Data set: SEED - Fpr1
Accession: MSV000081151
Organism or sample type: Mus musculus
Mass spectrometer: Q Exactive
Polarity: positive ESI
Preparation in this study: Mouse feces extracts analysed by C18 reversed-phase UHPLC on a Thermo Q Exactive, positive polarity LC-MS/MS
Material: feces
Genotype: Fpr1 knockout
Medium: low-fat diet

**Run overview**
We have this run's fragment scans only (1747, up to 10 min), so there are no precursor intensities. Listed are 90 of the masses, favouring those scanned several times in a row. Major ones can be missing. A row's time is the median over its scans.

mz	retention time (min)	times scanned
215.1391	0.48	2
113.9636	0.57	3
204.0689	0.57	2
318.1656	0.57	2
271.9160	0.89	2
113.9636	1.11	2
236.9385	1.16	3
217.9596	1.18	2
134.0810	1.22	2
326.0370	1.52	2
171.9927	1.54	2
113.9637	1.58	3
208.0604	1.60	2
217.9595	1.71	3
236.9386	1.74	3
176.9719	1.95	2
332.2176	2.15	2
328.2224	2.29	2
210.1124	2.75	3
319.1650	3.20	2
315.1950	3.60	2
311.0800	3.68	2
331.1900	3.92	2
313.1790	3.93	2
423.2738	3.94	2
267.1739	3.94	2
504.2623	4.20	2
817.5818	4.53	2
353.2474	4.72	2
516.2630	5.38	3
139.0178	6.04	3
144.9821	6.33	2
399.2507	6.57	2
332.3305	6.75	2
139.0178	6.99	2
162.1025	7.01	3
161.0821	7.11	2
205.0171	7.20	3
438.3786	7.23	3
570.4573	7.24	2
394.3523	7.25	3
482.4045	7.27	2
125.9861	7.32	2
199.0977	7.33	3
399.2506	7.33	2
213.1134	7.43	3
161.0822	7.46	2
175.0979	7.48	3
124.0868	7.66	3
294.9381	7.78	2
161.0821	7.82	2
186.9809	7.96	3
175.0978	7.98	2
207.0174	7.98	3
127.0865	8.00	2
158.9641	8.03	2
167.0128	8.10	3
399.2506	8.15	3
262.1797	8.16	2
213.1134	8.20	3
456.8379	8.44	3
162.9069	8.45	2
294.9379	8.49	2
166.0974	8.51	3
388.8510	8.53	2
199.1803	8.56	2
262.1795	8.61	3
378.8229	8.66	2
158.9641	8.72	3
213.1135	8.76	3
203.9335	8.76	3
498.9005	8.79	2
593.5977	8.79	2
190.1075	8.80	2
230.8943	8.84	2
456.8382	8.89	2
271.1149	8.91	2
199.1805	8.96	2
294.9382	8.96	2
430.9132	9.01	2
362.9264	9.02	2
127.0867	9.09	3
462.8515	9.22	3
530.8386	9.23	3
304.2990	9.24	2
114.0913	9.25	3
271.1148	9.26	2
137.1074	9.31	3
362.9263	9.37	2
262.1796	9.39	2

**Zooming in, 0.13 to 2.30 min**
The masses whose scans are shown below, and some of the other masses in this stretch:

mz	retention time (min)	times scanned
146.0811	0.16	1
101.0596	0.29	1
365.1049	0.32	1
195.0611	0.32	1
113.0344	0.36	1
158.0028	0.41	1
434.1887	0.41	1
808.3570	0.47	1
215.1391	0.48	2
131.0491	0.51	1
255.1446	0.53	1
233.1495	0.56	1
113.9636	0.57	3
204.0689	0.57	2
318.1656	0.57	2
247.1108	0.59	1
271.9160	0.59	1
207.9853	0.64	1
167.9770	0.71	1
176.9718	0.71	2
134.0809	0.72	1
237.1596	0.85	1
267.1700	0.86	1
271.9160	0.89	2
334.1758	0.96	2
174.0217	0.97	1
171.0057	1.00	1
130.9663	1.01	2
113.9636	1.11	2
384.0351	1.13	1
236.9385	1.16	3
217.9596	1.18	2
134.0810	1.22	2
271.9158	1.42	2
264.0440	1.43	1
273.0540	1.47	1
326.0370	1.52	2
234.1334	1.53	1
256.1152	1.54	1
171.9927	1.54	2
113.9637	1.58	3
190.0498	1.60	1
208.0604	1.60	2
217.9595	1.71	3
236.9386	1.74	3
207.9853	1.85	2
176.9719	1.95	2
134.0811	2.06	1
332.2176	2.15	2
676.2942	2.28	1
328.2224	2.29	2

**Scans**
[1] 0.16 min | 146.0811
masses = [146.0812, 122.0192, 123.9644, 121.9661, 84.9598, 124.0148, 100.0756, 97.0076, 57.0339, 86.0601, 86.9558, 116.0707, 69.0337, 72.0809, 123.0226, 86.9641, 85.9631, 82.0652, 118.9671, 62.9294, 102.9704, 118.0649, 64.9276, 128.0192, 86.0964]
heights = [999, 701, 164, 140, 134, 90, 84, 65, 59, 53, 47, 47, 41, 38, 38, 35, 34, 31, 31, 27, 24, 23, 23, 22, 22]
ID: Best ion formula, uncertain: C6H12NO3+. Much of the strong signal is not assigned to this ion.

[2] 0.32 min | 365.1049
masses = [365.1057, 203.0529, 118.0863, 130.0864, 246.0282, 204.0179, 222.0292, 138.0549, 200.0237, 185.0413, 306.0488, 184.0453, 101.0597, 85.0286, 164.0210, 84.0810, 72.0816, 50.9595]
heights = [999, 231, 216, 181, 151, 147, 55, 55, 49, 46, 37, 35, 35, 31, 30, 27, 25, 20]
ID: Precursor loses C6H10O5 to 203.0529, C6H12O6 to 185.0413. Low-mass fragments fit 138.0549 C7H8NO2+, 130.0864 C6H12NO2+, 118.0863 C5H12NO2+, 101.0597 C5H9O2+, 85.0286 C4H5O2+, 84.0810 C5H10N+. No formula scored well. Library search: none.

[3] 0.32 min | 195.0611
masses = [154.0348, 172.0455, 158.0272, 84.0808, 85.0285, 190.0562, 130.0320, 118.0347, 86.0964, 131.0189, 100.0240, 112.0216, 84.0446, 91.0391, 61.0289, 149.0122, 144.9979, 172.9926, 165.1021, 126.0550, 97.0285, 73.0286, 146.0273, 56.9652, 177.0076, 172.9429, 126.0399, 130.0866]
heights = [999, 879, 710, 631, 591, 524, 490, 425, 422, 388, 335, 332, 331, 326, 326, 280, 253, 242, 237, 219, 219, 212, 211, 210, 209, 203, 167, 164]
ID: Best ion formula, uncertain: C6H15N2OS2+. This spectrum alone may not be enough to confirm it. Much of the strong signal is not assigned to this ion.

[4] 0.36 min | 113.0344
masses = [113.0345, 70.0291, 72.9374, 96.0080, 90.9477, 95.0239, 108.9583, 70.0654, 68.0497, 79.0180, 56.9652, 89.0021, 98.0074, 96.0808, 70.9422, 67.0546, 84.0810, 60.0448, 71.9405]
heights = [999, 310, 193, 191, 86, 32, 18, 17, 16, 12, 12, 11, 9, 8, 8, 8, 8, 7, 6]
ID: [M+H]+ of C4H4N2O2, probably Uracil, O=c1cc[nH]c(=O)[nH]1. Likely class: Diazines.
Possible structures for C4H4N2O2 [M+H]+ (probability):
- Uracil, O=c1cc[nH]c(=O)[nH]1, p=0.78
- something else, p=0.22
Fragment ions:
- 70.0291: C3H4NO+ (loss of HNCO)
- 95.0239: C4H3N2O+ (loss of H2O)
- 96.0080: C4H2NO2+ (loss of NH3)
- 113.0345: precursor

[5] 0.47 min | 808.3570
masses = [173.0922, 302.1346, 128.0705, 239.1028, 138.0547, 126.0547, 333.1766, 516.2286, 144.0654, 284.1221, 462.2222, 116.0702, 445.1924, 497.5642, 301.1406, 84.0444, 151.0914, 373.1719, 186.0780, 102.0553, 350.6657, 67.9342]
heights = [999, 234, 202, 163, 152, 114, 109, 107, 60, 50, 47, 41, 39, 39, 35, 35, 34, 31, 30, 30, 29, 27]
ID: [M+H]+ of C32H53N7O17; a weak lead is CC(=O)NC1C(O)OC(CO)C(O)C1OC(C)C(=O)NC(C)C(=O)NC(CCC(=O)NC(CCCC(N)C(=O)O)C(=O)NC(C)C(=O)NC(C)C(=O)O)C(=O)O or something close to it.
Fragment ions:
- 116.0702: C5H10NO2+
- 126.0547: C6H8NO2+
- 128.0705: C6H10NO2+
- 138.0547: C7H8NO2+
- 144.0654: C6H10NO3+
- 173.0922: C7H13N2O3+
- 239.1028: C11H15N2O4+
- 302.1346: C12H20N3O6+
- 333.1766: C13H25N4O6+

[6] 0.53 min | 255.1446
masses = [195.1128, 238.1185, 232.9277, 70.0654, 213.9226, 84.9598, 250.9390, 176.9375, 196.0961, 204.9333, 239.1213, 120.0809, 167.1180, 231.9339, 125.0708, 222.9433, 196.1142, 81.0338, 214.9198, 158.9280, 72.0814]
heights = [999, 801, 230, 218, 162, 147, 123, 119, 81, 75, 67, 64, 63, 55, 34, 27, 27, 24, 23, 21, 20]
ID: C11H19N4O3+; most likely C11H18N4O3 as [M+H]+. No structure assigned.
Possible structures for C11H18N4O3 [M+H]+ (probability):
- NC(=O)NCCCC1NC(=O)C2CCCN2C1=O (in silico), p=0.20
- something else, p=0.80
Fragment ions:
- 70.0654: C4H8N+
- 120.0809: C8H10N+
- 167.1180: C9H15N2O+ (loss of C2H4N2O2)
- 195.1128: C10H15N2O2+ (loss of CH4N2O)
- 196.0961: C10H14NO3+ (loss of CH5N3)
- 238.1185: C11H16N3O3+ (loss of NH3)

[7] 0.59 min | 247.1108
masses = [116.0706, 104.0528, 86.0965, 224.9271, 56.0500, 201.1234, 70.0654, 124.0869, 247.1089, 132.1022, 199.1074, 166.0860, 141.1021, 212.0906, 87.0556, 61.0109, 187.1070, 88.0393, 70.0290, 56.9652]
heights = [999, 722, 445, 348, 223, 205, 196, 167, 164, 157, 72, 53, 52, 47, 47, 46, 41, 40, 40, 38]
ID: Likely Methionylproline, CSCCC(N)C(=O)N1CCCC1C(=O)O or a close isomer (C10H18N2O3S, [M+H]+). Likely class: Carboxylic acids and derivatives.
Fragment ions:
- 56.0500: C3H6N+
- 61.0109: C2H5S+
- 70.0654: C4H8N+
- 86.0965: C5H12N+
- 87.0556: C3H7N2O+
- 88.0393: C3H6NO2+
- 104.0528: C4H10NS+
- 116.0706: C5H10NO2+
- 132.1022: C6H14NO2+
- 141.1021: C7H13N2O+
- 166.0860: C9H12NO2+
- 187.1070: C8H15N2O3+ (loss of C2H4S)
- 199.1074: C9H15N2O3+ (loss of CH4S)
- 201.1234: C9H17N2O3+ (loss of CH2S)
- 247.1089: precursor

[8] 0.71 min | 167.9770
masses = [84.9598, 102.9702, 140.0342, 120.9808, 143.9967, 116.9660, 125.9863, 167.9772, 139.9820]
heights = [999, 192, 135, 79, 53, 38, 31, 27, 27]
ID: Likely inorganic or metal-containing ion.

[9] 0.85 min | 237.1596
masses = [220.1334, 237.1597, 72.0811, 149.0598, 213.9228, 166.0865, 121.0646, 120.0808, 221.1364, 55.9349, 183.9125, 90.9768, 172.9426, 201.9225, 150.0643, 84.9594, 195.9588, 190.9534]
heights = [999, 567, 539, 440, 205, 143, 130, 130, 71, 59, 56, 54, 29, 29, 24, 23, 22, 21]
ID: C13H21N2O2+; most likely C13H20N2O2 as [M+H]+. No structure assigned.
Possible structures for C13H20N2O2 [M+H]+ (probability):
- N-(4-aminobutyl)-3-(2-hydroxyphenyl)propanamide, NCCCCNC(=O)CCc1ccccc1O, p=0.15
- N-(4-aminobutyl)-3-(4-hydroxyphenyl)propanimidic acid, NCCCCNC(=O)CCc1ccc(O)cc1, p=0.15
- something else, p=0.70
Fragment ions:
- 72.0811: C4H10N+
- 120.0808: C8H10N+
- 121.0646: C8H9O+
- 149.0598: C9H9O2+ (loss of C4H12N2)
- 166.0865: C9H12NO2+ (loss of C4H9N)
- 220.1334: C13H18NO2+ (loss of NH3)
- 237.1597: precursor

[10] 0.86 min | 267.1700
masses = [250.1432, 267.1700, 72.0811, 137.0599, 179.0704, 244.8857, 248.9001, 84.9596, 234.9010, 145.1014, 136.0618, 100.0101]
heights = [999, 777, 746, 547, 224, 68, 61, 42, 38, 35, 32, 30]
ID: [M+H]+ of C14H22N2O3, probably COc1cc(CCC(=O)NCCCCN)ccc1O. Likely class: Phenols.
Possible structures for C14H22N2O3 [M+H]+ (probability):
- COc1cc(CCC(=O)NCCCCN)ccc1O, p=0.76
- something else, p=0.24
Fragment ions:
- 72.0811: C4H10N+ (piece *CCCCN)
- 137.0599: C8H9O2+ (piece *Cc1ccc(O)c(OC)c1)
- 179.0704: C10H11O3+ (piece *C(=O)CCc1ccc(O)c(OC)c1)
- 250.1432: C14H20NO3+ (loss of NH3)
- 267.1700: precursor

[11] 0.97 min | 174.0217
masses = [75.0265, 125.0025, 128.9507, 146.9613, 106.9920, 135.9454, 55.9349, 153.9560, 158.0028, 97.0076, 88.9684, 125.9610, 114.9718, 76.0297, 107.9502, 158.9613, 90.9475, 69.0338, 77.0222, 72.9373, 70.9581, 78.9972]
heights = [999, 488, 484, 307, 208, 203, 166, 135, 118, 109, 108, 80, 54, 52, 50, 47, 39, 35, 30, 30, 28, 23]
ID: Likely inorganic or metal-containing ion.

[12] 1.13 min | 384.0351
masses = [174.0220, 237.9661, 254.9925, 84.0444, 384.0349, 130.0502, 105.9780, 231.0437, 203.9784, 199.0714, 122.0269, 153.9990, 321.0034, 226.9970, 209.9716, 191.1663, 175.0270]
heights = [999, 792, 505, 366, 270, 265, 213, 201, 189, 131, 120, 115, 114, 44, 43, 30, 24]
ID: Best ion formula, uncertain: C11H18N3O6S3+.
Possible structures for C11H19N3O7S3 [M+H-H2O]+ (probability):
- NC(CCC(=O)NC(CSSSCC(N)C(=O)O)C(=O)O)C(=O)O (in silico), p=0.09
- NC(CSSSCC(N)C(=O)NC(CCC(=O)O)C(=O)O)C(=O)O (in silico), p=0.08
- something else, p=0.83
Fragment ions:
- 84.0444: C4H6NO+
- 122.0269: C3H8NO2S+
- 130.0502: C5H8NO3+
- 153.9990: C3H8NO2S2+
- 174.0220: C6H8NO3S+
- 199.0714: C8H11N2O4+
- 203.9784: C6H6NO3S2+
- 226.9970: C5H11N2O2S3+
- 231.0437: C8H11N2O4S+
- 237.9661: C6H8NO3S3+
- 254.9925: C6H11N2O3S3+
- 321.0034: C10H13N2O4S3+ (loss of CH5NO2)
- 384.0349: precursor

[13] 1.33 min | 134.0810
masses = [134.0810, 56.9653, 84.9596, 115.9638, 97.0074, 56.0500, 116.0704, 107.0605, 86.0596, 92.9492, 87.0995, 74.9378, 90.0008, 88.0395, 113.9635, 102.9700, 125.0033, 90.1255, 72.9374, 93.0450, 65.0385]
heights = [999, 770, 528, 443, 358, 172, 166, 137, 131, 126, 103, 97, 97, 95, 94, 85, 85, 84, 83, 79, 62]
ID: Precursor loses H2O to 116.0704, C2H6O to 88.0395. Low-mass fragments fit 116.0704 C5H10NO2+, 88.0395 C3H6NO2+, 86.0596 C4H8NO+, 56.0500 C3H6N+. No formula scored well. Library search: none.

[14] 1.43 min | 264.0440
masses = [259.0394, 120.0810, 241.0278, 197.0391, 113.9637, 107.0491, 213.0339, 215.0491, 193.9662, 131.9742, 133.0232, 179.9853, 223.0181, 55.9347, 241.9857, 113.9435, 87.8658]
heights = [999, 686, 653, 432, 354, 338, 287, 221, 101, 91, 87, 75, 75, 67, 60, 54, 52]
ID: Low-mass fragments fit 120.0810 C8H10N+, 107.0491 C7H7O+. No formula scored well. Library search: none.

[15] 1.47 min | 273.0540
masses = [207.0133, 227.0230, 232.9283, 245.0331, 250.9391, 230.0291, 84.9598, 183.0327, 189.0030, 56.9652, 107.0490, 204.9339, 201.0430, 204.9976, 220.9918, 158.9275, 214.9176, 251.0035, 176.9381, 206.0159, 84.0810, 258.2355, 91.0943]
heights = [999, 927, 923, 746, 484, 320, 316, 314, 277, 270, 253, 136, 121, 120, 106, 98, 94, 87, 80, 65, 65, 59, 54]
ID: Low-mass fragments fit 107.0490 C7H7O+, 84.0810 C5H10N+. No formula scored well. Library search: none.

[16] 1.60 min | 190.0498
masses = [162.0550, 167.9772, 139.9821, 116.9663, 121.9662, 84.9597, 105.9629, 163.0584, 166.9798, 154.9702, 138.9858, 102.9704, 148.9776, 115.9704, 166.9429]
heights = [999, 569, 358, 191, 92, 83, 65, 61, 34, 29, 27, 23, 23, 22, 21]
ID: Tentatively Kynurenic acid, O=C(O)c1cc(=O)c2ccccc2[nH]1 (C10H7NO3, [M+H]+). Much of the strong signal is not assigned to this ion.

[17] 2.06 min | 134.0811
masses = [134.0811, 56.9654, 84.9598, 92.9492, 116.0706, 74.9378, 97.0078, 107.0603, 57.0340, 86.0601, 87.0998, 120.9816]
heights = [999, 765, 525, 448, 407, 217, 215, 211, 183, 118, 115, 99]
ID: Precursor loses H2O to 116.0706. Low-mass fragments fit 116.0706 C5H10NO2+, 86.0601 C4H8NO+, 57.0340 C3H5O+. No formula scored well. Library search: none.

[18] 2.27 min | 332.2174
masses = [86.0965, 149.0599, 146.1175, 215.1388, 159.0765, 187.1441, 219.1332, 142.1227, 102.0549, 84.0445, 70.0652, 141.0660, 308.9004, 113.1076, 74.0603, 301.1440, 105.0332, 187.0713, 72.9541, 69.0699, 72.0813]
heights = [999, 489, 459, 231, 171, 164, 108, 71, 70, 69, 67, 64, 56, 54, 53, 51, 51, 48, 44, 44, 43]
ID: C15H30N3O5+; most likely C15H29N3O5 as [M+H]+. No structure assigned.
Possible structures for C15H29N3O5 [M+H]+ (probability):
- Ile-Thr-Val, CCC(C)C(N)C(=O)NC(C(=O)NC(C(=O)O)C(C)C)C(C)O, p=0.17
- something else, p=0.83
Fragment ions:
- 69.0699: C5H9+
- 70.0652: C4H8N+
- 72.0813: C4H10N+
- 74.0603: C3H8NO+
- 84.0445: C4H6NO+
- 86.0965: C5H12N+
- 102.0549: C4H8NO2+
- 105.0332: C7H5O+
- 113.1076: C6H13N2+
- 141.0660: C6H9N2O2+
- 142.1227: C8H16NO+
- 146.1175: C7H16NO2+
- 149.0599: C9H9O2+
- 159.0765: C6H11N2O3+
- 187.0713: C7H11N2O4+
- 187.1441: C9H19N2O2+
- 215.1388: C10H19N2O3+
- 219.1332: C9H19N2O4+

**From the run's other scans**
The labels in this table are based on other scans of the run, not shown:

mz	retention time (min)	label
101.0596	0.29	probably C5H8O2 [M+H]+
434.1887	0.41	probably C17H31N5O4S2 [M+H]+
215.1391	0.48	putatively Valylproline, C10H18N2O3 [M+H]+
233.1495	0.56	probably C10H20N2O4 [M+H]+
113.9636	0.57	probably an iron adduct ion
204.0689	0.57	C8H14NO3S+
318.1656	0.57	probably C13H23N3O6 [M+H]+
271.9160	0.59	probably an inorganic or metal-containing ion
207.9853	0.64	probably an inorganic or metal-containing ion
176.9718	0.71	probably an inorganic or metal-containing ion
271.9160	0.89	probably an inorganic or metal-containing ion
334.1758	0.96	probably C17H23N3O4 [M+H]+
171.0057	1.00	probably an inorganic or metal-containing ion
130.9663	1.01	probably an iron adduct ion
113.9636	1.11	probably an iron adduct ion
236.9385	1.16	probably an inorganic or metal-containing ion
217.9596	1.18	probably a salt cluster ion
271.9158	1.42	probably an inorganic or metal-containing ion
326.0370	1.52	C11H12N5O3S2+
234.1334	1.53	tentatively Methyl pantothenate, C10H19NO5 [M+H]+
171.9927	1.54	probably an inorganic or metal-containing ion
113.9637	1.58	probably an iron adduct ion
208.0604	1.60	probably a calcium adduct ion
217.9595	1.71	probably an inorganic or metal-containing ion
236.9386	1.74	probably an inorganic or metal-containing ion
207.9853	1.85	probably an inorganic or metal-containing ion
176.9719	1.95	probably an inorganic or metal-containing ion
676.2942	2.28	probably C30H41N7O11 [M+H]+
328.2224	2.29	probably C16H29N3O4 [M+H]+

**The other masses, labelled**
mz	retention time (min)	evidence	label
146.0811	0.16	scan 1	tentatively C6H12NO3+ (the spectrum may be mixed)
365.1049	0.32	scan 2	not assigned
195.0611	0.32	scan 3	tentatively C6H15N2OS2+ (the spectrum may be mixed)
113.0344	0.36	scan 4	likely Uracil, C4H4N2O2 [M+H]+
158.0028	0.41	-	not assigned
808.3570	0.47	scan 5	tentatively CC(=O)NC1C(O)OC(CO)C(O)C1OC(C)C(=O)NC(C)C(=O)NC(CCC(=O)NC(CCCC(N)C(=O)O)C(=O)NC(C)C(=O)NC(C)C(=O)O)C(=O)O or an isomer, C32H53N7O17 [M+H]+
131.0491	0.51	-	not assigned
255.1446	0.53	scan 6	probably C11H18N4O3 [M+H]+
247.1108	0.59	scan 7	likely Methionylproline or an isomer, C10H18N2O3S [M+H]+
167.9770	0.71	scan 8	probably an inorganic or metal-containing ion
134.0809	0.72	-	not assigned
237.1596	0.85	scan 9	probably C13H20N2O2 [M+H]+
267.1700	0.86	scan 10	likely COc1cc(CCC(=O)NCCCCN)ccc1O, C14H22N2O3 [M+H]+
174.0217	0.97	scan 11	probably an inorganic or metal-containing ion
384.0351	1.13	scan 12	tentatively C11H18N3O6S3+
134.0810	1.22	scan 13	not assigned
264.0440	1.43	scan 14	not assigned
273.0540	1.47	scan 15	not assigned
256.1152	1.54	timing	probably [M+Na]+ of the molecule that gives 234.1334 (tentatively Methyl pantothenate)
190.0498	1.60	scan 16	tentatively Kynurenic acid, C10H7NO3 [M+H]+ (the spectrum may be mixed)
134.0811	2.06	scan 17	not assigned
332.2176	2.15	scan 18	probably C15H29N3O5 [M+H]+

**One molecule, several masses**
- At 1.53 min, 2 masses probably come from one molecule, tentatively Methyl pantothenate (C10H19NO5): 234.1334 [M+H]+ and 256.1152 [M+Na]+.